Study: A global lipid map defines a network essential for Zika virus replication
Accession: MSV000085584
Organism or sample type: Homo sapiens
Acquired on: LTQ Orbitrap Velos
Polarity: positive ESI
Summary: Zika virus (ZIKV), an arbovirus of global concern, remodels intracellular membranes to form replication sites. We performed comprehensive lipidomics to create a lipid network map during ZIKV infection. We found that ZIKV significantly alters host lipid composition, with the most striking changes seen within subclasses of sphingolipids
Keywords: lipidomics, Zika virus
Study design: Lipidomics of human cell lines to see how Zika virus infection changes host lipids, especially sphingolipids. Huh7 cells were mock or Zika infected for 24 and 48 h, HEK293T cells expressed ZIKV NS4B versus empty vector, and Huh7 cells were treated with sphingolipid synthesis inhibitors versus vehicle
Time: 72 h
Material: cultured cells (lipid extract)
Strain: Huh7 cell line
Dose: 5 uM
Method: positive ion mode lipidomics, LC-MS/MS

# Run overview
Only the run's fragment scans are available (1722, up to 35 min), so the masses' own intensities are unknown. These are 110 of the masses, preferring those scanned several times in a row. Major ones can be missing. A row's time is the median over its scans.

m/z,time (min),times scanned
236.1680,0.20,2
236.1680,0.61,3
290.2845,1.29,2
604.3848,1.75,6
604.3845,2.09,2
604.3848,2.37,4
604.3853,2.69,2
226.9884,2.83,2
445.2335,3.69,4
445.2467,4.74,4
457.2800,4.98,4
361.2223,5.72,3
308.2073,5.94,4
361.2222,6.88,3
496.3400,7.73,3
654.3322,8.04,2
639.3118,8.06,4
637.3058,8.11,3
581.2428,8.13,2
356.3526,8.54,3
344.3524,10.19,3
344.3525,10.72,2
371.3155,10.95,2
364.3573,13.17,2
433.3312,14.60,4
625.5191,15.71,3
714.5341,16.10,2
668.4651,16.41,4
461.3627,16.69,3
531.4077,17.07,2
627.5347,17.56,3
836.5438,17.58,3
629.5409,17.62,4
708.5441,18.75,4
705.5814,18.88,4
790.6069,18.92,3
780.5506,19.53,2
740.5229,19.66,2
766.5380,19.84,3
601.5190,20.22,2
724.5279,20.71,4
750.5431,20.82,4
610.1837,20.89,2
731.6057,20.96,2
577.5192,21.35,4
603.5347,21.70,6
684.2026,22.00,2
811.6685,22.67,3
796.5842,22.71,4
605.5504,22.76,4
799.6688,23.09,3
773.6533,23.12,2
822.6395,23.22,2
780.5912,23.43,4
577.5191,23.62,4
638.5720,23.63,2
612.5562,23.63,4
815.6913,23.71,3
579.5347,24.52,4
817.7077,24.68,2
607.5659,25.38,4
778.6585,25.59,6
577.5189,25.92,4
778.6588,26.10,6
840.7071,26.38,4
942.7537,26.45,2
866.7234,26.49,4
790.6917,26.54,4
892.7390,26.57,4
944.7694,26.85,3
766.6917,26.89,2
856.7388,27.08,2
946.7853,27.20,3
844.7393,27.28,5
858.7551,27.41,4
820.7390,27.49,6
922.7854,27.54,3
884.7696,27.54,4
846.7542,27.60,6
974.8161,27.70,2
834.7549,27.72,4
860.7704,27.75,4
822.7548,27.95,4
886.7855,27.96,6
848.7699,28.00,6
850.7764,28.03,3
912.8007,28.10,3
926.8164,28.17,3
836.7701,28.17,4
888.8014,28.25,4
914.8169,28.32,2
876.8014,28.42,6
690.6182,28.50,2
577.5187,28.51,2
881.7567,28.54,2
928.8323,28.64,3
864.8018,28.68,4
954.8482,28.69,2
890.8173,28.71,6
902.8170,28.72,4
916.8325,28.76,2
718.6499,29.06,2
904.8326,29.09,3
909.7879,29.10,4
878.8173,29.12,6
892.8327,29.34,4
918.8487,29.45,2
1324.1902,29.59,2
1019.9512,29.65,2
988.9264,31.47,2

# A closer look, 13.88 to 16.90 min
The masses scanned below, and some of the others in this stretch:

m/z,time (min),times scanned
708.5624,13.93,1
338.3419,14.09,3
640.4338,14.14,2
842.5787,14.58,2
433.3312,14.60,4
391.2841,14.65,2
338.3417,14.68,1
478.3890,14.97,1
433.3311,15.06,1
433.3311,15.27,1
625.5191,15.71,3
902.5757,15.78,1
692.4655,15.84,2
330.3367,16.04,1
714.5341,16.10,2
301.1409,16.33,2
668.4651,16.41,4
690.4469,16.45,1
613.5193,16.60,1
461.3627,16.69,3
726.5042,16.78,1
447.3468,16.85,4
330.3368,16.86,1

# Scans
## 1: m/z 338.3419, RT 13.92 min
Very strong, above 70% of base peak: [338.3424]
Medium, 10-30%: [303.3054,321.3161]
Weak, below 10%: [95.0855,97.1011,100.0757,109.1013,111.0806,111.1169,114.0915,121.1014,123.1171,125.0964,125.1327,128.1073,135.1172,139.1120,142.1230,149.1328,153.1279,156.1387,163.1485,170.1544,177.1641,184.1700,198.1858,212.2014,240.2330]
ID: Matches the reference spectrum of FA 22:1 amide: C22H43NO, ion [M+H]+.
Peak assignments:
338.3424 C22H44NO+ precursor
321.3161 C22H41O+ loss of NH3
303.3054 C22H39+ loss of H2O + NH3
240.2330 C15H30NO+ loss of C7H14
212.2014 C13H26NO+
198.1858 C12H24NO+
184.1700 C11H22NO+
177.1641 C13H21+
170.1544 C10H20NO+
163.1485 C12H19+
156.1387 C9H18NO+
153.1279 C10H17O+
149.1328 C11H17+
142.1230 C8H16NO+
139.1120 C9H15O+
135.1172 C10H15+
128.1073 C7H14NO+
125.1327 C9H17+
123.1171 C9H15+
121.1014 C9H13+
114.0915 C6H12NO+
111.1169 C8H15+
109.1013 C8H13+
97.1011 C7H13+

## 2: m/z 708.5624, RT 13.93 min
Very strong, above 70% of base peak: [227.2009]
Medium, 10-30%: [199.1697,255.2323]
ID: Ion C38H78NO10+, likely [M+NH4]+ of C38H74O10; structure open. Confidence 0.95. Class: Glycerolipids.
Candidates for C38H74O10 [M+NH4]+, with the chance of each:
CCCCCCCCCCCC(=O)OCCOCCOCCOCCOCCOCCOCCOC(=O)CCCCCCCCCCC 48%
something else 52%
Peak assignments:
255.2323 C16H31O2+
227.2009 C14H27O2+
199.1697 C12H23O2+

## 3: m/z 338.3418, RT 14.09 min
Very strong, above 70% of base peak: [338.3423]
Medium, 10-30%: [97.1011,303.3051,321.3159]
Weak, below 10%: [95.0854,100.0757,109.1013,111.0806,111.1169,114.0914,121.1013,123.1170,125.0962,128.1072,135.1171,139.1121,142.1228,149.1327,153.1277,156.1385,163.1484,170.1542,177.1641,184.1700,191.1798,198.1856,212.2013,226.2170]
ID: C22H43NO, seen as [M+H]+: FA 22:1 amide. The chain is known only by its carbons and double bonds.
Peak assignments:
338.3423 C22H44NO+ precursor
321.3159 C22H41O+ loss of NH3
303.3051 C22H39+ loss of H2O + NH3
226.2170 C14H28NO+
212.2013 C13H26NO+
198.1856 C12H24NO+
184.1700 C11H22NO+
177.1641 C13H21+
170.1542 C10H20NO+
163.1484 C12H19+
156.1385 C9H18NO+
153.1277 C10H17O+
149.1327 C11H17+
142.1228 C8H16NO+
139.1121 C9H15O+
135.1171 C10H15+
128.1072 C7H14NO+
123.1170 C9H15+
121.1013 C9H13+
114.0914 C6H12NO+
111.1169 C8H15+
109.1013 C8H13+
97.1011 C7H13+

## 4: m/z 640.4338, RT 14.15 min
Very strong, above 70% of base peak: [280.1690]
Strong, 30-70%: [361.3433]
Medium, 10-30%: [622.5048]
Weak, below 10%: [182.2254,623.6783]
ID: Ion formula probably C35H63NO7P+. Confidence 0.87. Class: Glycerophospholipids. This scan alone may not settle the call.
Peak assignments:
280.1690 C19H22NO+

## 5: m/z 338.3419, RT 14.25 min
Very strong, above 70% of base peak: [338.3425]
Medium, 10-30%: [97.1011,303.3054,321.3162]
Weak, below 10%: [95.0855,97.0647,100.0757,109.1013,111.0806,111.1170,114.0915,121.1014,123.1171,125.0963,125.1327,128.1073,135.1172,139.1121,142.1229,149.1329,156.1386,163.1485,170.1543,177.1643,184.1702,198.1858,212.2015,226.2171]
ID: Lipid FA 22:1 amide (C22H43NO, [M+H]+), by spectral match. Belongs to fatty acid amide.
Peak assignments:
338.3425 C22H44NO+ precursor
321.3162 C22H41O+ loss of NH3
303.3054 C22H39+ loss of H2O + NH3
226.2171 C14H28NO+
212.2015 C13H26NO+
198.1858 C12H24NO+
184.1702 C11H22NO+
177.1643 C13H21+
170.1543 C10H20NO+
163.1485 C12H19+
156.1386 C9H18NO+
149.1329 C11H17+
142.1229 C8H16NO+
139.1121 C9H15O+
135.1172 C10H15+
128.1073 C7H14NO+
125.1327 C9H17+
123.1171 C9H15+
121.1014 C9H13+
114.0915 C6H12NO+
111.1170 C8H15+
109.1013 C8H13+
97.1011 C7H13+

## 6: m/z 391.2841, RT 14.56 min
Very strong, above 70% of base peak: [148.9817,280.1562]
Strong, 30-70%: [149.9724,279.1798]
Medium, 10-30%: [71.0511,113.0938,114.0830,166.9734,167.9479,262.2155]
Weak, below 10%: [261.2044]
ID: Ion formula probably C24H39O4+. This scan alone may not settle the call. Some main peaks are unassigned, so the spectrum may be mixed.

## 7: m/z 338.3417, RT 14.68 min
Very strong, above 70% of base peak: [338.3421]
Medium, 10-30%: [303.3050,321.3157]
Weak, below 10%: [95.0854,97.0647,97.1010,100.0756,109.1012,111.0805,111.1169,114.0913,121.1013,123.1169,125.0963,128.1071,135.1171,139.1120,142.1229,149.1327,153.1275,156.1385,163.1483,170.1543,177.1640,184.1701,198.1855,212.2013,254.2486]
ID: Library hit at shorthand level: FA 22:1 amide | C22H43NO | [M+H]+.
Peak assignments:
338.3421 C22H44NO+ precursor
321.3157 C22H41O+ loss of NH3
303.3050 C22H39+ loss of H2O + NH3
254.2486 C16H32NO+ loss of C6H12
212.2013 C13H26NO+
198.1855 C12H24NO+
184.1701 C11H22NO+
177.1640 C13H21+
170.1543 C10H20NO+
163.1483 C12H19+
156.1385 C9H18NO+
153.1275 C10H17O+
149.1327 C11H17+
142.1229 C8H16NO+
139.1120 C9H15O+
135.1171 C10H15+
128.1071 C7H14NO+
123.1169 C9H15+
121.1013 C9H13+
114.0913 C6H12NO+
111.1169 C8H15+
109.1012 C8H13+
97.1010 C7H13+

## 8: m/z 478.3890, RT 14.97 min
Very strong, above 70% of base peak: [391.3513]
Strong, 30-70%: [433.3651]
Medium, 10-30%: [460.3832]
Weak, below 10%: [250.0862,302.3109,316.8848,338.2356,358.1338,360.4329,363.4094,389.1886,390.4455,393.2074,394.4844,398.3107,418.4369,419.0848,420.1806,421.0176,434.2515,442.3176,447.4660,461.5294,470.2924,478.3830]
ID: Ion formula probably C29H52NO4+. This scan alone may not settle the call. Some main peaks are unassigned, so the spectrum may be mixed.

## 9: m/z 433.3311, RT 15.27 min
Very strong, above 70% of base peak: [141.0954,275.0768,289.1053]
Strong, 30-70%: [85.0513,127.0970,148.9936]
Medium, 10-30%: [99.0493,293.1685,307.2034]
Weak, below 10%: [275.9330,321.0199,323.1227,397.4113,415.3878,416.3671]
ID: Ion formula probably C27H45O4+. This scan alone may not settle the call. Some main peaks are unassigned, so the spectrum may be mixed.

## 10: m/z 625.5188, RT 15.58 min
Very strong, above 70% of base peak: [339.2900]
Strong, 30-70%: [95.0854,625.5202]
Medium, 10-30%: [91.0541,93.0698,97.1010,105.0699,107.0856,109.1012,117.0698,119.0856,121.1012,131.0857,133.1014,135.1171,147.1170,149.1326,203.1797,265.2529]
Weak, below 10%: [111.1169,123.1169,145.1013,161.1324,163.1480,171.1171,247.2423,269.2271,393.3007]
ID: Ion C41H69O4+, likely [M+H-H2O]+ of C41H70O5; structure open. Confidence 0.98. Class: Glycerolipids.
Peak assignments:
625.5202 C41H69O4+ precursor
393.3007 C24H41O4+
339.2900 C21H39O3+
269.2271 C20H29+
265.2529 C18H33O+
247.2423 C18H31+
203.1797 C15H23+
171.1171 C13H15+
163.1480 C12H19+
161.1324 C12H17+
149.1326 C11H17+
147.1170 C11H15+
145.1013 C11H13+
135.1171 C10H15+
133.1014 C10H13+
131.0857 C10H11+
123.1169 C9H15+
121.1012 C9H13+
119.0856 C9H11+
117.0698 C9H9+
111.1169 C8H15+
109.1012 C8H13+
107.0856 C8H11+
105.0699 C8H9+
97.1010 C7H13+
95.0854 C7H11+
93.0698 C7H9+
91.0541 C7H7+

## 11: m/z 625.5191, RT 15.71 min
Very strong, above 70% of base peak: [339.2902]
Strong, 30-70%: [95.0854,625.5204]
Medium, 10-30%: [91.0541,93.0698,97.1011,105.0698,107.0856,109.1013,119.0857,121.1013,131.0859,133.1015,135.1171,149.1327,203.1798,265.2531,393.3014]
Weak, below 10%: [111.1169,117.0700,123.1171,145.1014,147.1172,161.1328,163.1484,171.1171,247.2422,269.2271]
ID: Ion C41H69O4+, likely [M+H-H2O]+ of C41H70O5; structure open. Confidence 0.98. Class: Glycerolipids.
Peak assignments:
625.5204 C41H69O4+ precursor
393.3014 C24H41O4+
339.2902 C21H39O3+
269.2271 C20H29+
265.2531 C18H33O+
247.2422 C18H31+
203.1798 C15H23+
171.1171 C13H15+
163.1484 C12H19+
161.1328 C12H17+
149.1327 C11H17+
147.1172 C11H15+
145.1014 C11H13+
135.1171 C10H15+
133.1015 C10H13+
131.0859 C10H11+
123.1171 C9H15+
121.1013 C9H13+
119.0857 C9H11+
117.0700 C9H9+
111.1169 C8H15+
109.1013 C8H13+
107.0856 C8H11+
105.0698 C8H9+
97.1011 C7H13+
95.0854 C7H11+
93.0698 C7H9+
91.0541 C7H7+

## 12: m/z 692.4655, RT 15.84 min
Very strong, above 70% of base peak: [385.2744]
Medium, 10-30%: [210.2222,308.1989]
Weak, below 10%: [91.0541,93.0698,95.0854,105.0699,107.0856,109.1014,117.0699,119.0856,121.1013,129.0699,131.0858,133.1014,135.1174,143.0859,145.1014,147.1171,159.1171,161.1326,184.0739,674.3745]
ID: Level 3: related to PE O-40:7, with -C6H12 (-84.0939 Da). 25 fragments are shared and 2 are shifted. So [M+H]+ of C39H66NO7P. Reads as C6H12 fewer (shorter chain). The scaffold is a hypothesis.
Peak assignments:
385.2744 C25H37O3+
308.1989 C14H31NO4P+
210.2222 C14H28N+
184.0739 C5H15NO4P+
161.1326 C12H17+
159.1171 C12H15+
147.1171 C11H15+
145.1014 C11H13+
143.0859 C11H11+
135.1174 C10H15+
133.1014 C10H13+
131.0858 C10H11+
129.0699 C10H9+
121.1013 C9H13+
119.0856 C9H11+
117.0699 C9H9+
109.1014 C8H13+
107.0856 C8H11+
105.0699 C8H9+
95.0854 C7H11+
93.0698 C7H9+
91.0541 C7H7+

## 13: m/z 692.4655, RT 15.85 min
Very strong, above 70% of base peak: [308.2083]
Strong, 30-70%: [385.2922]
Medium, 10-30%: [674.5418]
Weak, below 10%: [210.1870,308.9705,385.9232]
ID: Ion formula probably C39H67NO7P+. This scan alone may not settle the call.

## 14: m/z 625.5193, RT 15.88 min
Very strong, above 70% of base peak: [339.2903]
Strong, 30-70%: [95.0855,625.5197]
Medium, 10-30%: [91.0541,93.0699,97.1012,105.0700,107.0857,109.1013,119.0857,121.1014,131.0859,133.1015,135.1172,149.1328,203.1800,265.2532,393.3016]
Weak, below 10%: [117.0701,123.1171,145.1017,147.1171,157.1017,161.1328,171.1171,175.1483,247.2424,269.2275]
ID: Ion C41H69O4+, likely [M+H-H2O]+ of C41H70O5; structure open. Confidence 0.98. Class: Glycerolipids.
Peak assignments:
625.5197 C41H69O4+ precursor
393.3016 C24H41O4+
339.2903 C21H39O3+
269.2275 C20H29+
265.2532 C18H33O+
247.2424 C18H31+
203.1800 C15H23+
175.1483 C13H19+
171.1171 C13H15+
161.1328 C12H17+
157.1017 C12H13+
149.1328 C11H17+
147.1171 C11H15+
145.1017 C11H13+
135.1172 C10H15+
133.1015 C10H13+
131.0859 C10H11+
123.1171 C9H15+
121.1014 C9H13+
119.0857 C9H11+
117.0701 C9H9+
109.1013 C8H13+
107.0857 C8H11+
105.0700 C8H9+
97.1012 C7H13+
95.0855 C7H11+
93.0699 C7H9+
91.0541 C7H7+

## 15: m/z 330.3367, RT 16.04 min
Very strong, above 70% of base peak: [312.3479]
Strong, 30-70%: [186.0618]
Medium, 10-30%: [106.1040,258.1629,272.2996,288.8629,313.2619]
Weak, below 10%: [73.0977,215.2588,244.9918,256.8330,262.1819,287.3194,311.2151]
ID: Ion formula probably C20H44NO2+.

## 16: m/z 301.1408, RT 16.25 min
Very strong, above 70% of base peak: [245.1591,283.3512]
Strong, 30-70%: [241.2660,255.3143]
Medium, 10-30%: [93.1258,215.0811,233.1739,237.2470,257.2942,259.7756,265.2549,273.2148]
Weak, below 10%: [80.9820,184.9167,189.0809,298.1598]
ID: The ion is C16H22NaO4+. Another ion of the same compound would help confirm this. Some main peaks are unassigned, so the spectrum may be mixed.

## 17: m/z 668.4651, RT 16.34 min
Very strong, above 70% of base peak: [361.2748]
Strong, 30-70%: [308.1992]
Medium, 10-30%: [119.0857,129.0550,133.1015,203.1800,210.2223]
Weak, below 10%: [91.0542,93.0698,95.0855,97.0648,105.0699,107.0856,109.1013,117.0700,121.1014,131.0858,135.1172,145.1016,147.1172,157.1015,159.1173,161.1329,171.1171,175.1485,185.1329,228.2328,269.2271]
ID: The ion is C37H67NO7P+. Confidence 0.94.
Peak assignments:
361.2748 C23H37O3+
308.1992 C14H31NO4P+
269.2271 C20H29+
210.2223 C14H28N+
203.1800 C15H23+
185.1329 C14H17+
171.1171 C13H15+
161.1329 C12H17+
157.1015 C12H13+
147.1172 C11H15+
145.1016 C11H13+
135.1172 C10H15+
133.1015 C10H13+
131.0858 C10H11+
129.0550 C6H9O3+
121.1014 C9H13+
119.0857 C9H11+
117.0700 C9H9+
109.1013 C8H13+
107.0856 C8H11+
105.0699 C8H9+
95.0855 C7H11+
93.0698 C7H9+
91.0542 C7H7+

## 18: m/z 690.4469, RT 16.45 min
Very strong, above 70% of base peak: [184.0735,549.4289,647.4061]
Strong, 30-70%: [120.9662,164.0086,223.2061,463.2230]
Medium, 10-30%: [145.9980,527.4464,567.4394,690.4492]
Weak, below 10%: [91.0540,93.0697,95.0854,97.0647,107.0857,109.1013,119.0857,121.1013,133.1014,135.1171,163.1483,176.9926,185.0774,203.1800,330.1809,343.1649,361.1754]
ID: Ion formula probably C37H66NNaO7P+. Confidence 0.76. Class: Glycerophospholipids.
Peak assignments:
690.4492 C37H66NNaO7P+ precursor
647.4061 C35H61NaO7P+ loss of C2H5N
527.4464 C35H59O3+
463.2230 C23H37NaO6P+
361.1754 C15H31NaO6P+
343.1649 C15H29NaO5P+
330.1809 C14H30NNaO4P+
223.2061 C15H27O+
203.1800 C15H23+
176.9926 C3H7NaO5P+
164.0086 C2H8NNaO4P+
145.9980 C2H6NNaO3P+
135.1171 C10H15+
121.1013 C9H13+
97.0647 C6H9O+
95.0854 C7H11+
93.0697 C7H9+

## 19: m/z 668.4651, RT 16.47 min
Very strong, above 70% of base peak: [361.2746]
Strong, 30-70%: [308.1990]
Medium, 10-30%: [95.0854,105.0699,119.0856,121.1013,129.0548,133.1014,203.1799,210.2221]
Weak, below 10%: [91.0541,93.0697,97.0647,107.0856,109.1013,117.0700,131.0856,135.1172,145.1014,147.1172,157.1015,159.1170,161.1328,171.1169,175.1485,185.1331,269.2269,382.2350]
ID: The ion is C37H67NO7P+. Confidence 0.94. Class: Glycerophospholipids.
Peak assignments:
361.2746 C23H37O3+
308.1990 C14H31NO4P+
269.2269 C20H29+
210.2221 C14H28N+
203.1799 C15H23+
185.1331 C14H17+
175.1485 C13H19+
171.1169 C13H15+
161.1328 C12H17+
157.1015 C12H13+
147.1172 C11H15+
145.1014 C11H13+
135.1172 C10H15+
133.1014 C10H13+
131.0856 C10H11+
129.0548 C6H9O3+
121.1013 C9H13+
119.0856 C9H11+
117.0700 C9H9+
109.1013 C8H13+
107.0856 C8H11+
105.0699 C8H9+
97.0647 C6H9O+
95.0854 C7H11+
93.0697 C7H9+
91.0541 C7H7+

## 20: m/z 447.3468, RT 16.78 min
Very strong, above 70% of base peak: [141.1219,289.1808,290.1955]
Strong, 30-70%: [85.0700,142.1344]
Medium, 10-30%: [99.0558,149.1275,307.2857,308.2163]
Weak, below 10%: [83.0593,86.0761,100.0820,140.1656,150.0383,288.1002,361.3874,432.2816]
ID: Ion C28H47O4+, likely [M+H]+ of C28H46O4; structure open. Some main peaks are unassigned, so the spectrum may be mixed.

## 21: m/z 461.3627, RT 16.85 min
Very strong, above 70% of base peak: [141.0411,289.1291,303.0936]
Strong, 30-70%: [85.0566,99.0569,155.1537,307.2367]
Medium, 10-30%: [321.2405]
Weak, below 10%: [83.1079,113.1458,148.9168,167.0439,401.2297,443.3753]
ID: The ion is C29H49O4+. This scan alone may not settle the call. Some main peaks are unassigned, so the spectrum may be mixed.

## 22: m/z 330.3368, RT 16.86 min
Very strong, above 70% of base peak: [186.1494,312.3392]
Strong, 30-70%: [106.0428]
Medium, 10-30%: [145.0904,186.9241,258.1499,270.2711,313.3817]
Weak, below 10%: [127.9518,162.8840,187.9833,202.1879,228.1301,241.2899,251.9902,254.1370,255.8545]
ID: Ion formula probably C20H44NO2+.

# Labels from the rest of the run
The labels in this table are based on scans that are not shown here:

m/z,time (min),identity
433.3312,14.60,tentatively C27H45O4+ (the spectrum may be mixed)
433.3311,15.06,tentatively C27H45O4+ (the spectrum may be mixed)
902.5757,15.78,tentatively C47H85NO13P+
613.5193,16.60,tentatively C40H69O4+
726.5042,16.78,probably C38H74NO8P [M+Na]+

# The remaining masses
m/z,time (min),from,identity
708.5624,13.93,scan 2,probably C38H74O10 [M+NH4]+
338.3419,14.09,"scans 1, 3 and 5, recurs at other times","putatively FA 22:1 amide, C22H43NO [M+H]+, usually a lab contaminant (perhaps background, or a peak's tail)"
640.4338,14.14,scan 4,tentatively C35H63NO7P+
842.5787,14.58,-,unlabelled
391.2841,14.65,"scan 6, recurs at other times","tentatively C24H39O4+ (the spectrum may be mixed) (perhaps background, or a peak's tail)"
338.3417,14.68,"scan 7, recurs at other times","putatively FA 22:1 amide, C22H43NO [M+H]+, usually a lab contaminant (perhaps background, or a peak's tail)"
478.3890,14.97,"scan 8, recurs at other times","tentatively C29H52NO4+ (the spectrum may be mixed) (perhaps background, or a peak's tail)"
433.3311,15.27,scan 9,tentatively C27H45O4+ (the spectrum may be mixed)
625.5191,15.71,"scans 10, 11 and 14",probably C41H70O5 [M+H-H2O]+
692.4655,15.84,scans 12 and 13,probably C39H66NO7P [M+H]+
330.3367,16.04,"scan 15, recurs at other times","tentatively C20H44NO2+ (perhaps background, or a peak's tail)"
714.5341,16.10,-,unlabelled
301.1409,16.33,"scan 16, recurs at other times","probably C16H22NaO4+ (the spectrum may be mixed) (perhaps background, or a peak's tail)"
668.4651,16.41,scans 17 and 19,C37H67NO7P+
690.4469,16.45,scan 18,tentatively C37H66NNaO7P+
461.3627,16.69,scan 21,probably C29H49O4+ (the spectrum may be mixed)
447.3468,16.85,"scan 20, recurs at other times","probably C28H46O4 [M+H]+ (the spectrum may be mixed) (perhaps background, or a peak's tail)"
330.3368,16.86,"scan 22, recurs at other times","tentatively C20H44NO2+ (perhaps background, or a peak's tail)"